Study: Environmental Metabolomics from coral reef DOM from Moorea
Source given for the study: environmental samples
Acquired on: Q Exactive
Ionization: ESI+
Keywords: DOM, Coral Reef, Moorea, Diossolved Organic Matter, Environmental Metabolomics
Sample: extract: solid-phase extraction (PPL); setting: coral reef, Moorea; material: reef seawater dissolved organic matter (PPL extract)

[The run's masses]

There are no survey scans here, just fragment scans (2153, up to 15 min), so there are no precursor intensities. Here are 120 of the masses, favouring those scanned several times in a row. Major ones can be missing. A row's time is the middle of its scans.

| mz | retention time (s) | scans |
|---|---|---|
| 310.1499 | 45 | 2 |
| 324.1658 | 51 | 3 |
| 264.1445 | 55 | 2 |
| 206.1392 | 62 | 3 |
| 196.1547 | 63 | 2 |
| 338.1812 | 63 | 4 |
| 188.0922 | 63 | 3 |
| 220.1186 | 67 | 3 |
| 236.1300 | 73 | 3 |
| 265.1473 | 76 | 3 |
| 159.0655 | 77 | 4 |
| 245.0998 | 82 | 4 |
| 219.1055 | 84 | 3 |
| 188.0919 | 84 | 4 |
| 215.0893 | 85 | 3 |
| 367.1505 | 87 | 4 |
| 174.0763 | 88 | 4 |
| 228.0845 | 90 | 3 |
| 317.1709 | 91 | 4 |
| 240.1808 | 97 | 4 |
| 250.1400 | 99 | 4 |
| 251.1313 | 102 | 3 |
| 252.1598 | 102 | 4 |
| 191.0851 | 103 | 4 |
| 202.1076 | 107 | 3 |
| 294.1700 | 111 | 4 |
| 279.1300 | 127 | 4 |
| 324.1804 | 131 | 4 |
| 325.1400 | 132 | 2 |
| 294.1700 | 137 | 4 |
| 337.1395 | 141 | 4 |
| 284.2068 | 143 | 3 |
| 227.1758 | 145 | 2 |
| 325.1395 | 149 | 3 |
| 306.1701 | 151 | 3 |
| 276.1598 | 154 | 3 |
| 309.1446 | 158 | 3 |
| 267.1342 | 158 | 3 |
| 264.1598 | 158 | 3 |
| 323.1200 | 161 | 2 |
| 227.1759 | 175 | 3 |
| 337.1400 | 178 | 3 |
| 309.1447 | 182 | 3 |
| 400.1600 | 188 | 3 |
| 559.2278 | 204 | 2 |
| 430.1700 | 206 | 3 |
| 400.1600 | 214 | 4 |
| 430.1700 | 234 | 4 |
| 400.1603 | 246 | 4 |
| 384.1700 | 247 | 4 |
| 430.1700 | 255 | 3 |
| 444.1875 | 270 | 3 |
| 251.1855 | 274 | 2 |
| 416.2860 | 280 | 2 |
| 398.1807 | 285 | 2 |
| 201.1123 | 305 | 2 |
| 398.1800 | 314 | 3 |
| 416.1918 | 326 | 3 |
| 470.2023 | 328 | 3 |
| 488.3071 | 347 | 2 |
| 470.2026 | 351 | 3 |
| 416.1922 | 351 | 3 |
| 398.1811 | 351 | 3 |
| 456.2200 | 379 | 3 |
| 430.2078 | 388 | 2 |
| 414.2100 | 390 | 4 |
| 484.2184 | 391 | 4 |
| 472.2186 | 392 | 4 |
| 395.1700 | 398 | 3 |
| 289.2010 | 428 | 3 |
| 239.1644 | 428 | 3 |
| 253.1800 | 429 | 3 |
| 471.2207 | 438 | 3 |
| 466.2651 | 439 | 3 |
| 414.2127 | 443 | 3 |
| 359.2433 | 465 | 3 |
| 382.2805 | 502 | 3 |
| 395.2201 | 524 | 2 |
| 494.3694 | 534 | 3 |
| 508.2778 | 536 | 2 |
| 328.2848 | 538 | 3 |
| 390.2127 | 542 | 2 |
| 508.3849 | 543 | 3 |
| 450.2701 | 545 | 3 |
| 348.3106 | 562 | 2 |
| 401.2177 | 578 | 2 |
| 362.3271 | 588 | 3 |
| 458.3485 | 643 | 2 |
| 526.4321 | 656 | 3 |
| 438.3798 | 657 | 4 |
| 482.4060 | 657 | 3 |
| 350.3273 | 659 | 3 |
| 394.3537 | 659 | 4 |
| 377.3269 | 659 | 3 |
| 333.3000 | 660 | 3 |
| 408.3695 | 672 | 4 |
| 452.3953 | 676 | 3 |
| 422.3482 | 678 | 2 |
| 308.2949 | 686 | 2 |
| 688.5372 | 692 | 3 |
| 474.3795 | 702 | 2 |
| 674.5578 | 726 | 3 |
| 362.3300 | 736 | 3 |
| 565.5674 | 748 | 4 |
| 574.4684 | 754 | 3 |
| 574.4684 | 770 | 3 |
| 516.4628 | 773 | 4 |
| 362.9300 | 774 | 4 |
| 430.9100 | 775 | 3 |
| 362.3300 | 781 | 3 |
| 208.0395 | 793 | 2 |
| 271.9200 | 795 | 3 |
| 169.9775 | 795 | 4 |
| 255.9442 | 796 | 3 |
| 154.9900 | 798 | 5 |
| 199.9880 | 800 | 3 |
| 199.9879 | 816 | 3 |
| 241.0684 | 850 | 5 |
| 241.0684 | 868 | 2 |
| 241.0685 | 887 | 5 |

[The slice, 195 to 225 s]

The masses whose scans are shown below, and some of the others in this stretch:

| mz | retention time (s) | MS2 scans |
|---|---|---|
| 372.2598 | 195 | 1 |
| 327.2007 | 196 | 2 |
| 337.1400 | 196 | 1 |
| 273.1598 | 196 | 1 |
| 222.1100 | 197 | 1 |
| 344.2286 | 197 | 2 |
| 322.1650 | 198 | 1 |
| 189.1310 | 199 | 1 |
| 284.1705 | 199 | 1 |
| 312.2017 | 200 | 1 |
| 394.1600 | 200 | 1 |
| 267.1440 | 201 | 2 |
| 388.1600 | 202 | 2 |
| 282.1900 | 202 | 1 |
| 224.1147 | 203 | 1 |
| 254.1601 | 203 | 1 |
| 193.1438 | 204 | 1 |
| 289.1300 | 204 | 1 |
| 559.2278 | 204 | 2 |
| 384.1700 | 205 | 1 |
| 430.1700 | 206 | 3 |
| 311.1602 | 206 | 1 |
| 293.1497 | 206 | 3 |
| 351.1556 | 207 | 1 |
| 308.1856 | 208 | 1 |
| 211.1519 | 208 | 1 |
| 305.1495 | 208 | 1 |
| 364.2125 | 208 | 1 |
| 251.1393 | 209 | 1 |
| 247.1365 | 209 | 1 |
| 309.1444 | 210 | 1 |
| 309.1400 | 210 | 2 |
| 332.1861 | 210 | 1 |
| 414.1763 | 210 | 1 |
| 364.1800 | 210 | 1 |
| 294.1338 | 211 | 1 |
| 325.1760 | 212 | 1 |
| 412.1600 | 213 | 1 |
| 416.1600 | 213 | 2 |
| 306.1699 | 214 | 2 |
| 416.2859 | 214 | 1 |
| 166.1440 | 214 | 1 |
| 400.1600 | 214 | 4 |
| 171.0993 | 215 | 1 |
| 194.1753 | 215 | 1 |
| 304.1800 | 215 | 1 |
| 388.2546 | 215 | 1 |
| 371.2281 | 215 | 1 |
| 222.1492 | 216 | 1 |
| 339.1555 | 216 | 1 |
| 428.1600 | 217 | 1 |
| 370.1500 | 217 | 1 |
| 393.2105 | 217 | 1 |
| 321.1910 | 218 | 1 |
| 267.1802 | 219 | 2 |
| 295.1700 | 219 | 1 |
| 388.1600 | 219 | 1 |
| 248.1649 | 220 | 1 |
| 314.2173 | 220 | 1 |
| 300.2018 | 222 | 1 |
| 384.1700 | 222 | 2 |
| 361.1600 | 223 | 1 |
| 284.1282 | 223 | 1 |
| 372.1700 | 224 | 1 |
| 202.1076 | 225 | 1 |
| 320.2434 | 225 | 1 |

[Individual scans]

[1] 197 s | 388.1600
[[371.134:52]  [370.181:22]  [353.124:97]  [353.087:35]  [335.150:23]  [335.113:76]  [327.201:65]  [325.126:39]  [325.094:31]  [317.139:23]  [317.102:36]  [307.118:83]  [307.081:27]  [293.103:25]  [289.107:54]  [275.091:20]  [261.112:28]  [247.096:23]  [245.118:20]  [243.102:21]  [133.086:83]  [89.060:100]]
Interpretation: Assigned product ions: 353.124 C17H21O8+, 307.118 C16H19O6+, 133.086 C6H13O3+, 89.060 C4H9O2+. Ion C17H26NO9+, likely [M+NH4]+ of C17H22O9; structure open. (p = 0.96)

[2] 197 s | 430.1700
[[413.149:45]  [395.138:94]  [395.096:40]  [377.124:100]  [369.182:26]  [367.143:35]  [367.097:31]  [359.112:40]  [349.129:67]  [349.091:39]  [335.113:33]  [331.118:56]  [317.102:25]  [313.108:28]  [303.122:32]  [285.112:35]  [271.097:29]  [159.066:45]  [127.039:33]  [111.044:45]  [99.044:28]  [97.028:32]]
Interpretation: Assigned product ions: 377.124 C19H21O8+, 349.129 C18H21O7+, 331.118 C18H19O6+, 111.044 C6H7O2+. The ion is C19H28NO10+. (p = 1.00)

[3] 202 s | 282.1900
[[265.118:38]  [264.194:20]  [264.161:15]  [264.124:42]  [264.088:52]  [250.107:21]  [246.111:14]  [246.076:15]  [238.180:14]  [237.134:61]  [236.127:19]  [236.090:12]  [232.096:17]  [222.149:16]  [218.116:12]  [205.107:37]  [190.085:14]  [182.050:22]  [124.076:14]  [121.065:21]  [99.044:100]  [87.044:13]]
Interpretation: Fragments with one fitting formula: 124.076 C7H10NO+, 121.065 C8H9O+. No confident formula. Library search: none.

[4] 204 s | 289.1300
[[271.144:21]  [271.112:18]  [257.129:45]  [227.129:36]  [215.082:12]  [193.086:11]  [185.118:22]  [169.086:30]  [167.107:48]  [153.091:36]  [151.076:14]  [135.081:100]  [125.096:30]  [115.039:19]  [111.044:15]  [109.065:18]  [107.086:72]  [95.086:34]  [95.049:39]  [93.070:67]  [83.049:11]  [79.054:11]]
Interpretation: Fragments with one fitting formula: 135.081 C9H11O+, 107.086 C8H11+, 95.086 C7H11+, 95.049 C6H7O+, 93.070 C7H9+. Tentative formulas, best first: C14H17N4O3+ 0.51. If right, neutral C14H16N4O3, [M+H]+. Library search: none.

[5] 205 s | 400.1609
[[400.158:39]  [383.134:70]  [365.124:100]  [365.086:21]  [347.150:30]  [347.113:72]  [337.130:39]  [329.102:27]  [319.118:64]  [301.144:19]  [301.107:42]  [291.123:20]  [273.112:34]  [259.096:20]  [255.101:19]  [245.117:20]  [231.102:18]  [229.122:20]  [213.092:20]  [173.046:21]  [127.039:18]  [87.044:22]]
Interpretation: Ion C18H26NO9+, likely [M+NH4]+ of C18H22O9; structure open. (p = 0.96)

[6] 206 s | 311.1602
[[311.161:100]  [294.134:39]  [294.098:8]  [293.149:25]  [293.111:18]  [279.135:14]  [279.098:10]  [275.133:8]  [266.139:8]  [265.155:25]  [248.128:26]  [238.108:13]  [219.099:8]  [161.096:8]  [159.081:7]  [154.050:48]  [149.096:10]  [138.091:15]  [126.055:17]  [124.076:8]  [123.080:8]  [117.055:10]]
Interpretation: Assigned product ions: 294.134 C15H20NO5+, 265.155 C14H21N2O3+, 248.128 C14H18NO3+, 154.050 C7H8NO3+. The ion is C15H23N2O5+. (p = 0.97)

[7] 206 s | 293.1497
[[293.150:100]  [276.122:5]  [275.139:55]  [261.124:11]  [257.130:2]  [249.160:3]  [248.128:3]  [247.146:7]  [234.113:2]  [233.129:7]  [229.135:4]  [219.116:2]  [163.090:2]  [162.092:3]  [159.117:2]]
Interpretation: Fragment formulas: 275.139 C15H19N2O3+, 261.124 C14H17N2O3+. The ion is C15H21N2O4+. (p = 1.00)

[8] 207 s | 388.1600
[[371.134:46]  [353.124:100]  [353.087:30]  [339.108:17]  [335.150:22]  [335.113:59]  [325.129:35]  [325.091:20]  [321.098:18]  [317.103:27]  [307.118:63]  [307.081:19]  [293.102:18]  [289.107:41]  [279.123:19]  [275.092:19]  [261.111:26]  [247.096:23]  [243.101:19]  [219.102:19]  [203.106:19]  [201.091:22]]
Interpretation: Assigned product ions: 353.124 C17H21O8+, 335.113 C17H19O7+, 307.118 C16H19O6+. Ion C17H26NO9+, likely [M+NH4]+ of C17H22O9; structure open. (p = 0.97) Class: Prenol lipids.

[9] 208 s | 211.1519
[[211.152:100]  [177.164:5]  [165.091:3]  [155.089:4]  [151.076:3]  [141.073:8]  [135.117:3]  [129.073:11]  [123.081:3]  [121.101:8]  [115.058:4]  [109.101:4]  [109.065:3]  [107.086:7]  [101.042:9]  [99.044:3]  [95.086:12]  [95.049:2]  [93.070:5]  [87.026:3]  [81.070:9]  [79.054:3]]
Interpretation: The ion is C13H23S+. (p = 0.99)

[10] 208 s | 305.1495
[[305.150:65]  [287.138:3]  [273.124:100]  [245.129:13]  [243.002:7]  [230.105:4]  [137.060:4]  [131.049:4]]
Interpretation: The ion is C16H21N2O4+. (p = 1.00)

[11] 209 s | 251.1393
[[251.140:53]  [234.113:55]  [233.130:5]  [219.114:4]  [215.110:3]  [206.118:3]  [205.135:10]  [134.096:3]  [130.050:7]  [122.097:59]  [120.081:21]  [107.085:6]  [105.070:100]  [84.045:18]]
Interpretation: The ion is C13H19N2O3+. (p = 1.00) Class: Carboxylic acids and derivatives.

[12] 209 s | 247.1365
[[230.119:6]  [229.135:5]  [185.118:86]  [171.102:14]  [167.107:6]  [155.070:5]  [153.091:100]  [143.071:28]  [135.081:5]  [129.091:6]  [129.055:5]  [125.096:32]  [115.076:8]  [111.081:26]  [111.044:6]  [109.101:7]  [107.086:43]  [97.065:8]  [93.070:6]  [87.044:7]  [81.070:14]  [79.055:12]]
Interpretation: Fragments with one fitting formula: 171.102 C9H15O3+, 143.071 C7H11O3+, 125.096 C8H13O+, 111.081 C7H11O+, 81.070 C6H9+. Tentative formulas, best first: C12H23O3S+ 0.81. If right, neutral C12H22O3S, [M+H]+. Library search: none.

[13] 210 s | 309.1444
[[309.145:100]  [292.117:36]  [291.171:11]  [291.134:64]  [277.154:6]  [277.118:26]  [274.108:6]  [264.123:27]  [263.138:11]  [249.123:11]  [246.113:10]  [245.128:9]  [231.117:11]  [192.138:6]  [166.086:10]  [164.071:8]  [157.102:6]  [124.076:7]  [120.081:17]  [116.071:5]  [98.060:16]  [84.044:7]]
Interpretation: The ion is C15H21N2O5+. (p = 0.99)

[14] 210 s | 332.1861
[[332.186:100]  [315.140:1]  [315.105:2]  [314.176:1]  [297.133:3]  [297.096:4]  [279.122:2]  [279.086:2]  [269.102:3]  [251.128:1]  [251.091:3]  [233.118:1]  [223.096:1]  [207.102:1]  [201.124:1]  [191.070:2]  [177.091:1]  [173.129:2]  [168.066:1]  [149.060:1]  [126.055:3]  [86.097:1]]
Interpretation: Precursor loses H2O to 314.176. Ion formula probably C19H26NO4+. The call may need more than this one scan. (p = 0.69)

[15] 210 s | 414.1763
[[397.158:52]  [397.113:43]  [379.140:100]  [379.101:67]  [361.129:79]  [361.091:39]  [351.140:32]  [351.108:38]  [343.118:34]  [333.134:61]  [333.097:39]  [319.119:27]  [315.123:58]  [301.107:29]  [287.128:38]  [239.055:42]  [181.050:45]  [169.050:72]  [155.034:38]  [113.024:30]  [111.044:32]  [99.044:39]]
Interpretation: Ion C19H28NO9+, likely [M+NH4]+ of C19H24O9; structure open. (p = 0.97)

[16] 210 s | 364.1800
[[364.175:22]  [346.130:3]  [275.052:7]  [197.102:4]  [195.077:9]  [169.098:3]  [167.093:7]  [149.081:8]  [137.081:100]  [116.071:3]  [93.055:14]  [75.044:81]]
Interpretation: Fragments with one fitting formula: 149.081 C6H13O4+, 93.055 C3H9O3+, 75.044 C3H7O2+. No confident formula. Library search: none.

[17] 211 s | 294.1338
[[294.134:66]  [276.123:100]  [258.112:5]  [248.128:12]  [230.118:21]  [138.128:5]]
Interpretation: Ion C15H20NO5+, likely [M+H]+ of C15H19NO5; structure open. (p = 0.94)

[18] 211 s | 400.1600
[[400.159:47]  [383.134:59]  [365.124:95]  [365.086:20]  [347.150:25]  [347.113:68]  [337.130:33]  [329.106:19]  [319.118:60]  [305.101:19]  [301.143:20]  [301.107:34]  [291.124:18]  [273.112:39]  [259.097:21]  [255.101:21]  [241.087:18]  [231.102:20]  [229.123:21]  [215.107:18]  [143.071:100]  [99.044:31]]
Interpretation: Assigned product ions: 365.124 C18H21O8+, 143.071 C7H11O3+. Ion C18H26NO9+, likely [M+NH4]+ of C18H22O9; structure open. (p = 0.94)

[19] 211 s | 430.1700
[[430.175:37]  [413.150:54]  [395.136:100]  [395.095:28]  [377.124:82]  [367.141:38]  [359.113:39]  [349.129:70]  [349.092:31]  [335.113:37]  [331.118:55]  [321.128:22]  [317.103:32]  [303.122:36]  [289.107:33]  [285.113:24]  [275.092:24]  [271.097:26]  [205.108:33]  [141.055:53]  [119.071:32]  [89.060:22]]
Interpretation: Fragments: 395.136 C19H23O9+, 377.124 C19H21O8+, 349.129 C18H21O7+, 331.118 C18H19O6+. Ion C19H28NO10+, likely [M+NH4]+ of C19H24O10; structure open. (p = 0.96)

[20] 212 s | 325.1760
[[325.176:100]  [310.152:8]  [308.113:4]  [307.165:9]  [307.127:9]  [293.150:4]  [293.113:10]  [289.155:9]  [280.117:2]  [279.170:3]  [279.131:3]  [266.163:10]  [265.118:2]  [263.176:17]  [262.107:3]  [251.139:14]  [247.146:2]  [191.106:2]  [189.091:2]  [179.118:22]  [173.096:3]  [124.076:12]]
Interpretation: Fragments: 263.176 C15H23N2O2+, 251.139 C13H19N2O3+, 179.118 C10H15N2O+. The ion is C16H25N2O5+. (p = 0.91)

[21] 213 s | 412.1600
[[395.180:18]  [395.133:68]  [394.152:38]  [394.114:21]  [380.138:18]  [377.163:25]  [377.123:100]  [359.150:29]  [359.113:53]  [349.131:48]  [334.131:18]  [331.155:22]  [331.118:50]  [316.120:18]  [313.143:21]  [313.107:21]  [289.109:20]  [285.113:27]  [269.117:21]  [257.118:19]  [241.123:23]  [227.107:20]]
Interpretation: Precursor loses NH3 to 395.133, H2O + NH3 to 377.123. Ion C19H26NO9+, likely [M+NH4]+ of C19H22O9; structure open. (p = 0.87)

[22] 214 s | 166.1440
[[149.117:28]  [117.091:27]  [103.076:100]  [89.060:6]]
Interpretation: Ion C7H20NO3+, likely [M+NH4]+ of C7H16O3; structure open. (p = 0.98).
Possible structures for C7H16O3 [M+NH4]+ (probability): 1-ethoxy-2-(2-methoxyethoxy)ethane, CCOCCOCCOC (0.07); 1-ethoxy-2,3-dimethoxypropane, CCOCC(COC)OC (0.03); none of these (0.90)

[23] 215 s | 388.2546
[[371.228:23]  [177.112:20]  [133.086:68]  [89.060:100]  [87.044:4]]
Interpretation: Octaethylene glycol, OCCOCCOCCOCCOCCOCCOCCOCCO; C16H34O9, [M+NH4]+. No standard was run. (p = 0.91). Class: Organooxygen compounds.
Possible structures for C16H34O9 [M+NH4]+ (probability): Octaethylene glycol, OCCOCCOCCOCCOCCOCCOCCOCCO (0.91); none of these (0.09)

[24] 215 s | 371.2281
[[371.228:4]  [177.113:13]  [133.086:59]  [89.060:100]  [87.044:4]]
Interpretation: Appears at about the same time as scan 23, and together they fit one molecule, C16H34O9, as [M+NH4]+ there and [M+H]+ here. Octaethylene glycol, OCCOCCOCCOCCOCCOCCOCCOCCO; C16H34O9, [M+H]+. No standard was run. (p = 0.91). Class: Organooxygen compounds.
Possible structures for C16H34O9 [M+H]+ (probability): Octaethylene glycol, OCCOCCOCCOCCOCCOCCOCCOCCO (0.91); none of these (0.09)

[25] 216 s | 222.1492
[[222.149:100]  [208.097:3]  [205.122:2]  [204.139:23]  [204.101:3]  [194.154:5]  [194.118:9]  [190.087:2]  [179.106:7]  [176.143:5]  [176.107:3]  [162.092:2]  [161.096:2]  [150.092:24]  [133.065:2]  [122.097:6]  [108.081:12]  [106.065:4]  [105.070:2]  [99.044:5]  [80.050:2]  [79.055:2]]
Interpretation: Assigned product ions: 204.139 C13H18NO+, 150.092 C9H12NO+, 108.081 C7H10N+. The ion is C13H20NO2+. (p = 1.00)

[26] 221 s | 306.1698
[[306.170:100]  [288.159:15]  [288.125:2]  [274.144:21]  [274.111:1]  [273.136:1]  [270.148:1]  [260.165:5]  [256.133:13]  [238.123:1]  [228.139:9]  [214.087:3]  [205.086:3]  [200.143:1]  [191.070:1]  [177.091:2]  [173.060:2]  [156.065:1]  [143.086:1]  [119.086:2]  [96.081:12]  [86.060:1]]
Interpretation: Ion C17H24NO4+, likely [M+H]+ of C17H23NO4; structure open. (p = 0.89)

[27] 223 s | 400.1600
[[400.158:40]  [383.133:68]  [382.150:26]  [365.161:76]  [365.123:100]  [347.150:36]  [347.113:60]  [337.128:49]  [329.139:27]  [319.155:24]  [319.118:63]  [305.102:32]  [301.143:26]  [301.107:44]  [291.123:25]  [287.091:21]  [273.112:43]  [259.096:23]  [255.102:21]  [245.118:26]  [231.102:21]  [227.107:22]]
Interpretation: Peaks explained: 383.133 C18H23O9+, 365.123 C18H21O8+, 319.118 C17H19O6+. The ion is C18H26NO9+. (p = 1.00)

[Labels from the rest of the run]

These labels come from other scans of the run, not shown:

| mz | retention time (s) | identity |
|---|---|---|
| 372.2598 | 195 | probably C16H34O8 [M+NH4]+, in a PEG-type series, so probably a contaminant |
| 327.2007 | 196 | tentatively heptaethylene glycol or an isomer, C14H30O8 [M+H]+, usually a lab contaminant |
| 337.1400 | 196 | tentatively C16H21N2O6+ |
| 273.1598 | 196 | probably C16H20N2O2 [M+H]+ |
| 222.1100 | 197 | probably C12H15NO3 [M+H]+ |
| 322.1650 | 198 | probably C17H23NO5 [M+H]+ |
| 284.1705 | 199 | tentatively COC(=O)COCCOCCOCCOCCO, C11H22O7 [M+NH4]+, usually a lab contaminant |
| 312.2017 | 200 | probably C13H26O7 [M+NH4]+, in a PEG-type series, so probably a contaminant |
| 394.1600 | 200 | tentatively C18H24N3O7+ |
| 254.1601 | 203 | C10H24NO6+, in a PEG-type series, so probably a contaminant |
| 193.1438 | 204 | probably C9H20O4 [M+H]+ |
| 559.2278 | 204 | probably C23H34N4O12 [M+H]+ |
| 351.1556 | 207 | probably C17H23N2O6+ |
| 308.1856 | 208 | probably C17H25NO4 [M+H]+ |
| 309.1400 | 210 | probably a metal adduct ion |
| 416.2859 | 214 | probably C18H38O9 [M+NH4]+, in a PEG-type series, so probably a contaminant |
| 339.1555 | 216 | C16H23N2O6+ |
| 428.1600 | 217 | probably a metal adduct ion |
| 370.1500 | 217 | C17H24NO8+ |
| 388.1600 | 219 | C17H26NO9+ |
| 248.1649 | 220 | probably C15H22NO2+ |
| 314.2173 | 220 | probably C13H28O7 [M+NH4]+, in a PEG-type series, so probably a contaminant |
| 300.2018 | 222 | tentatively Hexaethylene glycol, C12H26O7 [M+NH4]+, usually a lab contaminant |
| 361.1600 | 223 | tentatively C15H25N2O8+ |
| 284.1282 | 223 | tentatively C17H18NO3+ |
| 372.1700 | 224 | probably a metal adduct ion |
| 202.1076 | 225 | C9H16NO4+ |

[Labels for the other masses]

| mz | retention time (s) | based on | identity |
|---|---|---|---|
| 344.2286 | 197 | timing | probably [M+NH4]+ of the molecule that gives 327.2007 (tentatively heptaethylene glycol or an isomer), usually a lab contaminant |
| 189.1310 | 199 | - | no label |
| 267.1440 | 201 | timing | probably [M+H]+ of the molecule that gives 284.1705 (tentatively COC(=O)COCCOCCOCCOCCO), usually a lab contaminant |
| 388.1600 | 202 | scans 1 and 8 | probably C17H22O9 [M+NH4]+ |
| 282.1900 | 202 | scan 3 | no label |
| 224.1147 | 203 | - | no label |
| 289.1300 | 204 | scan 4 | no label |
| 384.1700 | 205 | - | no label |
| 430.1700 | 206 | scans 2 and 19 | probably C19H24O10 [M+NH4]+ |
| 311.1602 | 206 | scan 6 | C15H23N2O5+ |
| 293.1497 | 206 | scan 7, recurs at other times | C15H21N2O4+ (perhaps background, or a peak's tail) |
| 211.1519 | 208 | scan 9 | C13H23S+ |
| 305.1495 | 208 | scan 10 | C16H21N2O4+ |
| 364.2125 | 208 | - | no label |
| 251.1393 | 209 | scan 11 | C13H19N2O3+ |
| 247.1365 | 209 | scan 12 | no label |
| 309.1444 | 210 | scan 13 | C15H21N2O5+ |
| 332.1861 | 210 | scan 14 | tentatively C19H26NO4+ |
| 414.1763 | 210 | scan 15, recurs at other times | probably C19H24O9 [M+NH4]+ (perhaps background, or a peak's tail) |
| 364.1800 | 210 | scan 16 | no label |
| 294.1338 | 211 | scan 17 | probably C15H19NO5 [M+H]+ |
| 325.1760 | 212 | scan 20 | C16H25N2O5+ |
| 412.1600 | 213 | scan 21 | probably C19H22O9 [M+NH4]+ |
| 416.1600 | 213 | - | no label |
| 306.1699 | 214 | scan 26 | probably C17H23NO4 [M+H]+ |
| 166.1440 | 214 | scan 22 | probably C7H16O3 [M+NH4]+ |
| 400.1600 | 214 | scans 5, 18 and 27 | probably C18H22O9 [M+NH4]+ |
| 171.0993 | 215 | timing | probably [M+Na]+ of the molecule that gives 166.1440 (C7H16O3) |
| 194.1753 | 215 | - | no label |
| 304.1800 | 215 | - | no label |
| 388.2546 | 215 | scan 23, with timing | probably [M+NH4]+ of the molecule that gives 371.2281 (Octaethylene glycol), usually a lab contaminant |
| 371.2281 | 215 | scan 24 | Octaethylene glycol, C16H34O9 [M+H]+, usually a lab contaminant |
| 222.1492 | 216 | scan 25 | C13H20NO2+ |
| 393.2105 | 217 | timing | probably [M+Na]+ of the molecule that gives 371.2281 (Octaethylene glycol), usually a lab contaminant |
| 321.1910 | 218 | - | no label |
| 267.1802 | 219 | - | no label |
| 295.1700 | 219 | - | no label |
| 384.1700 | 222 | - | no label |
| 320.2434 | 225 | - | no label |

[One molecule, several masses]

- At 196 s, 2 masses probably come from one molecule, tentatively heptaethylene glycol or an isomer (C14H30O8), usually a lab contaminant: 327.2007 [M+H]+ and 344.2286 [M+NH4]+.
- At 199 s, 2 masses probably come from one molecule, tentatively COC(=O)COCCOCCOCCOCCO (C11H22O7), usually a lab contaminant: 284.1705 [M+NH4]+ and 267.1440 [M+H]+.
- At 214 s, 2 masses probably come from one molecule, C7H16O3: 166.1440 [M+NH4]+ and 171.0993 [M+Na]+.
- At 215 s, 3 masses probably come from one molecule, Octaethylene glycol (C16H34O9), usually a lab contaminant: 371.2281 [M+H]+, 393.2105 [M+Na]+ and 388.2546 [M+NH4]+.